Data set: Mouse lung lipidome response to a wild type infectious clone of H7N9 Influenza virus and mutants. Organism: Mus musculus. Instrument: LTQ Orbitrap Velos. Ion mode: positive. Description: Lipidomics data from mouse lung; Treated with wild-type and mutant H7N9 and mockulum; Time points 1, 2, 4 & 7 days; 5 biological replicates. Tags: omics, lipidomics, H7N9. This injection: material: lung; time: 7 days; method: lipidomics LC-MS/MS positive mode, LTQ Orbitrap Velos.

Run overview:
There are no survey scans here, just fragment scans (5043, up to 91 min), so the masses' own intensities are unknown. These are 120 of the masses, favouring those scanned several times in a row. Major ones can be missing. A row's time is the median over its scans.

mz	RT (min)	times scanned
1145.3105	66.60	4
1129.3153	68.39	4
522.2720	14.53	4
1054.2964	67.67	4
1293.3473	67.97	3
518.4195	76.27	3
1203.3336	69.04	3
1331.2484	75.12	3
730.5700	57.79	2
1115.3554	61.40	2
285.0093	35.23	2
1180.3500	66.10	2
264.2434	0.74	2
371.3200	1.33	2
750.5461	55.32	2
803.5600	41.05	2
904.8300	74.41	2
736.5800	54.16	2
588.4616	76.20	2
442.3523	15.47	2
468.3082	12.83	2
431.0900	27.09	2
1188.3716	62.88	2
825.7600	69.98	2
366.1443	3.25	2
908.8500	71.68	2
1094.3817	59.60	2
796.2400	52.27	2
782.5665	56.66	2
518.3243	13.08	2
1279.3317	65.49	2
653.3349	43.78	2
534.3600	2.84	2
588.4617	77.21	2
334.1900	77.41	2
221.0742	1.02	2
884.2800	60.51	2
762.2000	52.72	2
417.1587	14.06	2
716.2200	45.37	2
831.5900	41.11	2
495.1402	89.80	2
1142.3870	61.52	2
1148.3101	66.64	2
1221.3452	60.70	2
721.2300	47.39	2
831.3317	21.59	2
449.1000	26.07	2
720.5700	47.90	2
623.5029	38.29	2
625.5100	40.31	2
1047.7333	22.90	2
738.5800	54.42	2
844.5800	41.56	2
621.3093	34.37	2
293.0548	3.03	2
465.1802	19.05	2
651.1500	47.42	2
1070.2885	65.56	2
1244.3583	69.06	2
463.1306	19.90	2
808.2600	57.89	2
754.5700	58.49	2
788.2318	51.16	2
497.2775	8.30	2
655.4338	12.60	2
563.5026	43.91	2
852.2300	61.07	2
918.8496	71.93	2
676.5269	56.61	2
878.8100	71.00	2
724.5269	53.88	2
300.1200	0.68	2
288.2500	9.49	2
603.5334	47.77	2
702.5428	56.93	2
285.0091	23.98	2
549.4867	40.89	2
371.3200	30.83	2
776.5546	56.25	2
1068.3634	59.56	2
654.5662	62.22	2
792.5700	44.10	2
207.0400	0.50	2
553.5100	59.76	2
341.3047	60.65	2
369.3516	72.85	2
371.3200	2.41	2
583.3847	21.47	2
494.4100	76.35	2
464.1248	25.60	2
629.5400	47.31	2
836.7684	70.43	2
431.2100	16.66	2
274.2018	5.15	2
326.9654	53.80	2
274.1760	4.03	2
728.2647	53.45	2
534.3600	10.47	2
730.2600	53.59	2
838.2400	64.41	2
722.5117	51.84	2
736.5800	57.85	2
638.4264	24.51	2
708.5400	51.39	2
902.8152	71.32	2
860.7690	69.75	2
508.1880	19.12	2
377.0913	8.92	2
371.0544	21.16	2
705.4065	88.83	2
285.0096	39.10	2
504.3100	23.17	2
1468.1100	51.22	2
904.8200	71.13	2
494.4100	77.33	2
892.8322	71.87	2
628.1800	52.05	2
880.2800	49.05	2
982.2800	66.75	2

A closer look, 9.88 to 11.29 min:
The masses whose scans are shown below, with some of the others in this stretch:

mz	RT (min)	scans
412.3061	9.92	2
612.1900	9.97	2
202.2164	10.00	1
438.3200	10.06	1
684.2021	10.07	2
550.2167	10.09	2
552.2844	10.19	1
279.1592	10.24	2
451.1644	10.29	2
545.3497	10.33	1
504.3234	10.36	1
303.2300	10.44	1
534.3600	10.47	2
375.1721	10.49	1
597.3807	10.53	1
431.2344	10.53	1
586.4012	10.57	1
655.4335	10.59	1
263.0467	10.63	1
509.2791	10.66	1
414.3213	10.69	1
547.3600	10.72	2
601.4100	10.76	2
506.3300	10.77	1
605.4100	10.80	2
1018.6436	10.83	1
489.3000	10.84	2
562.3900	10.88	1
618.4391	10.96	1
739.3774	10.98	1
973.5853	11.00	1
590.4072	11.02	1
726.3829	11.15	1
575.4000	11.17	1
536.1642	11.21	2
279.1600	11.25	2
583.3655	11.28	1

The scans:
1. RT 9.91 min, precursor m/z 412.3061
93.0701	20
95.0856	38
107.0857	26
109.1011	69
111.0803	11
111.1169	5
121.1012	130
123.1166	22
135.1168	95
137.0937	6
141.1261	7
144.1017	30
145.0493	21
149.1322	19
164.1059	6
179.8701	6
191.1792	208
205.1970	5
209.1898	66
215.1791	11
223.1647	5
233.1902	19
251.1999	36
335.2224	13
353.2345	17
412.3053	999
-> A weak lead: CAR 16:2;O, C23H41NO5, [M+H]+. Estimated probability 0.52.
Fragment ions: 412.3053 C23H42NO5+ (precursor); 335.2224 C20H31O4+; 251.1999 C16H27O2+ (loss of C7H15NO3); 233.1902 C16H25O+ (loss of C7H17NO4); 215.1791 C16H23+; 209.1898 C14H25O+; 191.1792 C14H23+; 149.1322 C11H17+; 145.0493 C6H9O4+; 144.1017 C7H14NO2+; 135.1168 C10H15+; 123.1166 C9H15+; 121.1012 C9H13+; 111.0803 C7H11O+; 109.1011 C8H13+; 107.0857 C8H11+; 95.0856 C7H11+; 93.0701 C7H9+

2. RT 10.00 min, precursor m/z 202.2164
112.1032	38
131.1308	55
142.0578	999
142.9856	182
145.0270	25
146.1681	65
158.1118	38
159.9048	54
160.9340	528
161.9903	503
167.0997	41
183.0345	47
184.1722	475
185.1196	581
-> Ion formula probably C12H28NO+. Much of the strong signal is not assigned to this ion.

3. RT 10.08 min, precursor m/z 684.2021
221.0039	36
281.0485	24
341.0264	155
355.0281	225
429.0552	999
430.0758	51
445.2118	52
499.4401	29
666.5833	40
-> Likely siloxane background ion. This scan alone may not settle the call. Estimated probability 0.93.

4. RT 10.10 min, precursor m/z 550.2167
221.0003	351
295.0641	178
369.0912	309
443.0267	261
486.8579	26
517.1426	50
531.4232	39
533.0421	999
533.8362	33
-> Likely siloxane background ion. This scan alone may not settle the call. Estimated probability 0.93.

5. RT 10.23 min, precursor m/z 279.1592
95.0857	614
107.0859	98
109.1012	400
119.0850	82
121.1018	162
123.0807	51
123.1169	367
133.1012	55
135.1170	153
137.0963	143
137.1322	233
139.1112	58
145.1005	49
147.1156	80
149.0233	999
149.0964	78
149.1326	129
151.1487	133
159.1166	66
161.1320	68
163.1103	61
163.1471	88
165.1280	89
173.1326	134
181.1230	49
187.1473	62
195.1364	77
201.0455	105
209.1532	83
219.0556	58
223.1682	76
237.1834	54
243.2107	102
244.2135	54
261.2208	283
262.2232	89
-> Ion C16H23O4+, likely [M+H]+ of C16H22O4; structure open. Estimated probability 0.96. Class: Benzene and substituted derivatives.
Fragment ions: 223.1682 C14H23O2+ (loss of C2O2); 209.1532 C13H21O2+ (loss of C3H2O2); 187.1473 C14H19+ (loss of C2H4O4); 181.1230 C11H17O2+ (loss of C5H6O2); 173.1326 C13H17+ (loss of C3H6O4); 165.1280 C11H17O+ (loss of C5H6O3); 161.1320 C12H17+ (loss of C4H6O4); 159.1166 C12H15+ (loss of C4H8O4); 151.1487 C11H19+ (loss of C5H4O4); 149.1326 C11H17+ (loss of C5H6O4); 149.0964 C10H13O+ (loss of C6H10O3); 149.0233 C8H5O3+ (loss of C8H18O); 145.1005 C11H13+ (loss of C5H10O4); 139.1112 C9H15O+ (loss of C7H8O3); 137.1322 C10H17+ (loss of C6H6O4); 137.0963 C9H13O+ (loss of C7H10O3); 135.1170 C10H15+ (loss of C6H8O4); 133.1012 C10H13+ (loss of C6H10O4); 123.1169 C9H15+ (loss of C7H8O4); 123.0807 C8H11O+ (loss of C8H12O3); 121.1018 C9H13+ (loss of C7H10O4); 119.0850 C9H11+ (loss of C7H12O4); 109.1012 C8H13+ (loss of C8H10O4); 107.0859 C8H11+ (loss of C8H12O4); 95.0857 C7H11+ (loss of C9H12O4)

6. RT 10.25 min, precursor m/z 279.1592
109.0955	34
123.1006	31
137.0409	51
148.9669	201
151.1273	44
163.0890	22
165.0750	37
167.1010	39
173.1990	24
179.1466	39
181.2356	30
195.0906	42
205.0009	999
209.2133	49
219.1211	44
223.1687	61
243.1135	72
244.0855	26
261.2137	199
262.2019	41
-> Composition C16H23O4+; not identified further. This scan alone may not settle the call. Much of the strong signal is not assigned to this ion.

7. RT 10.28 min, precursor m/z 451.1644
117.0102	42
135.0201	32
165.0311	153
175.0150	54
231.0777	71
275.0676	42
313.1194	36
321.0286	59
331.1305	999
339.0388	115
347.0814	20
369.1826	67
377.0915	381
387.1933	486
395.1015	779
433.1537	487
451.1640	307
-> Losses from the precursor: H2O to 433.1537, C4H8 to 395.1015. Ranked ion formulas (unconfirmed): C19H33O8P2+ 0.53. The first would be C19H32O8P2 as [M+H]+. Under C19H33O8P2+: peaks explained: 433.1537 C19H31O7P2+, 395.1015 C15H25O8P2+, 377.0915 C15H23O7P2+, 369.1826 C19H30O5P+, 339.0388 C11H17O8P2+, 321.0286 C11H15O7P2+, 231.0777 C10H16O4P+, 175.0150 C6H8O4P+, 165.0311 C5H10O4P+. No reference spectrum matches.

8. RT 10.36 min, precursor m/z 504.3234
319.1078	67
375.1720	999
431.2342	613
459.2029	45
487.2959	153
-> Ion formula probably C29H47NO4P+. Estimated probability 0.59.
Fragment ions: 487.2959 C29H44O4P+ (loss of NH3); 431.2342 C25H36O4P+ (loss of C4H11N); 375.1720 C21H28O4P+ (loss of C8H19N)
Structure candidates for C29H43O4P [M+NH4]+, most likely first: 0.39 CC(C)(C)c1cc2c(c(C(C)(C)C)c1)OP(=O)(O)Oc1c(cc(C(C)(C)C)cc1C(C)(C)C)C2; 0.61 something else

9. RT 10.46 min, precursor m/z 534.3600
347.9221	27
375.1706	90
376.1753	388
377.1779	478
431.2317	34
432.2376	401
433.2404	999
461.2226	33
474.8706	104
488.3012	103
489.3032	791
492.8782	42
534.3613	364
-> Losses from the precursor: C2H7N to 489.3032. Ranked ion formulas (unconfirmed): C31H52NO4S+ 0.35. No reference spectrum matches.

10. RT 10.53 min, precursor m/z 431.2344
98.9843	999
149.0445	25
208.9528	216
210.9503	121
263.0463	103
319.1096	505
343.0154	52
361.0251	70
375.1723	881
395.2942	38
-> Losses from the precursor: C4H8 to 375.1723. Ranked ion formulas (unconfirmed): C25H36O4P+ 0.32. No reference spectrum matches.

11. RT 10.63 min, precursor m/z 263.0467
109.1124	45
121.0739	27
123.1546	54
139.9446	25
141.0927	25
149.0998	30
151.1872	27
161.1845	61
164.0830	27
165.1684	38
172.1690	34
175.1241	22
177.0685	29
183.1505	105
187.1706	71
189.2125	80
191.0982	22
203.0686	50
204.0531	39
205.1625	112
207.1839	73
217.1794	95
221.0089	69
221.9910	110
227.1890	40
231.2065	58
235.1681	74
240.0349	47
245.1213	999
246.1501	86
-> Ion formula probably C13H12O4P+. This scan alone may not settle the call. Much of the strong signal is not assigned to this ion.

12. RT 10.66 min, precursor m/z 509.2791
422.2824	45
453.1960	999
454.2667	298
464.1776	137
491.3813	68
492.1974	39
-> Ion formula probably C29H43NaO4P+. Another ion of the same compound would help confirm this.

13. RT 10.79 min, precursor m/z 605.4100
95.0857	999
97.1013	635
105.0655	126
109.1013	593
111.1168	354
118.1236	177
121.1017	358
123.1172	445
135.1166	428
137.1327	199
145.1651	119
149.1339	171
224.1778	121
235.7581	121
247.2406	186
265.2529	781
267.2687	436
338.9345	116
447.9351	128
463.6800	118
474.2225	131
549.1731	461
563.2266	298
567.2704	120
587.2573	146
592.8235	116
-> Small ions: 137.1327 C10H17+, 135.1166 C10H15+, 123.1172 C9H15+, 121.1017 C9H13+, 111.1168 C8H15+, 109.1013 C8H13+, 105.0655 C3H9N2O2+, 97.1013 C7H13+, 95.0857 C7H11+. Ranked ion formulas (unconfirmed): C41H53N2O2+ 0.10. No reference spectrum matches.

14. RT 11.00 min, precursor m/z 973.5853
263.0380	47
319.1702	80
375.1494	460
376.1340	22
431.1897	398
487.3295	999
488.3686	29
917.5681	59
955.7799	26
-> Ion C58H87O8P2+, likely [2M+H]+ of C29H43O4P; structure open. Another ion of the same compound would help confirm this. Estimated probability 0.71.
Fragment ions: 487.3295 C23H53O6P2+; 431.1897 C24H33O3P2+; 319.1702 C22H23O2+

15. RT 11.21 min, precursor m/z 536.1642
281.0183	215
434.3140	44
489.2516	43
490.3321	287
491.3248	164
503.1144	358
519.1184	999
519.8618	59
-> Likely siloxane background ion. This scan alone may not settle the call. Estimated probability 0.93.

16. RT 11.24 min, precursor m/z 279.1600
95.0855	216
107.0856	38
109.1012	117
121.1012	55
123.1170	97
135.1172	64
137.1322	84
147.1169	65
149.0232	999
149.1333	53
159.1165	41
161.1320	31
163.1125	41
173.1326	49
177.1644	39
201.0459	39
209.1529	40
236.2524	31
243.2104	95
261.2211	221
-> Ion C16H23O4+, likely [M+H]+ of C16H22O4; structure open. Estimated probability 0.91. Class: Benzene and substituted derivatives.
Fragment ions: 173.1326 C13H17+ (loss of C3H6O4); 163.1125 C11H15O+ (loss of C5H8O3); 159.1165 C12H15+ (loss of C4H8O4); 149.1333 C11H17+ (loss of C5H6O4); 149.0232 C8H5O3+ (loss of C8H18O); 147.1169 C11H15+ (loss of C5H8O4); 137.1322 C10H17+ (loss of C6H6O4); 135.1172 C10H15+ (loss of C6H8O4); 123.1170 C9H15+ (loss of C7H8O4); 121.1012 C9H13+ (loss of C7H10O4); 109.1012 C8H13+ (loss of C8H10O4); 95.0855 C7H11+ (loss of C9H12O4)

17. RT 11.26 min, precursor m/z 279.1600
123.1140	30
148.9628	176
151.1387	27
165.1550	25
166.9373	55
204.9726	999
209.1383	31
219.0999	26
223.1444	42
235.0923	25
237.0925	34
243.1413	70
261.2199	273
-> Composition C16H23O4+; not identified further. This scan alone may not settle the call. Much of the strong signal is not assigned to this ion.

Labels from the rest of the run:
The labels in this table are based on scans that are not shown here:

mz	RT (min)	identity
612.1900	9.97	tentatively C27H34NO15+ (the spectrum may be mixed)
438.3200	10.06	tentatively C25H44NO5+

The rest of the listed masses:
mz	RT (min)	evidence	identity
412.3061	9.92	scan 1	tentatively CAR 16:2;O, C23H41NO5 [M+H]+
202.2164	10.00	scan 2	tentatively C12H28NO+ (the spectrum may be mixed)
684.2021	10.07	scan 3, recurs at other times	probably a siloxane background ion (perhaps background, or a peak's tail)
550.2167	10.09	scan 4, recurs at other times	probably a siloxane background ion (perhaps background, or a peak's tail)
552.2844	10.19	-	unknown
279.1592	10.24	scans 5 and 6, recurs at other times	probably C16H22O4 [M+H]+ (perhaps background, or a peak's tail)
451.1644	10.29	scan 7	unknown
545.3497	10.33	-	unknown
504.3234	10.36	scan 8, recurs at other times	tentatively C29H47NO4P+ (perhaps background, or a peak's tail)
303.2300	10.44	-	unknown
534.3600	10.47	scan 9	unknown
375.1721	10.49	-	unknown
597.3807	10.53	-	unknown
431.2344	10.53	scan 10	unknown
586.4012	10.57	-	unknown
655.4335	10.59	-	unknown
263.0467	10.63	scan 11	tentatively C13H12O4P+ (the spectrum may be mixed)
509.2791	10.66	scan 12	tentatively C29H43NaO4P+
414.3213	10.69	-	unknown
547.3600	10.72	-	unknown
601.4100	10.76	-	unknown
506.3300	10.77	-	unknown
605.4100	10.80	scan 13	unknown
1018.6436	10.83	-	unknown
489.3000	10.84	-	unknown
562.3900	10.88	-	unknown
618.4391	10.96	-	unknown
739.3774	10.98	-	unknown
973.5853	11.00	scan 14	probably C29H43O4P [2M+H]+
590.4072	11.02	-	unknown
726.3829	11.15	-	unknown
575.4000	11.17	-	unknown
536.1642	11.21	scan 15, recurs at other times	probably a siloxane background ion (perhaps background, or a peak's tail)
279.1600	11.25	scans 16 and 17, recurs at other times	probably C16H22O4 [M+H]+ (perhaps background, or a peak's tail)
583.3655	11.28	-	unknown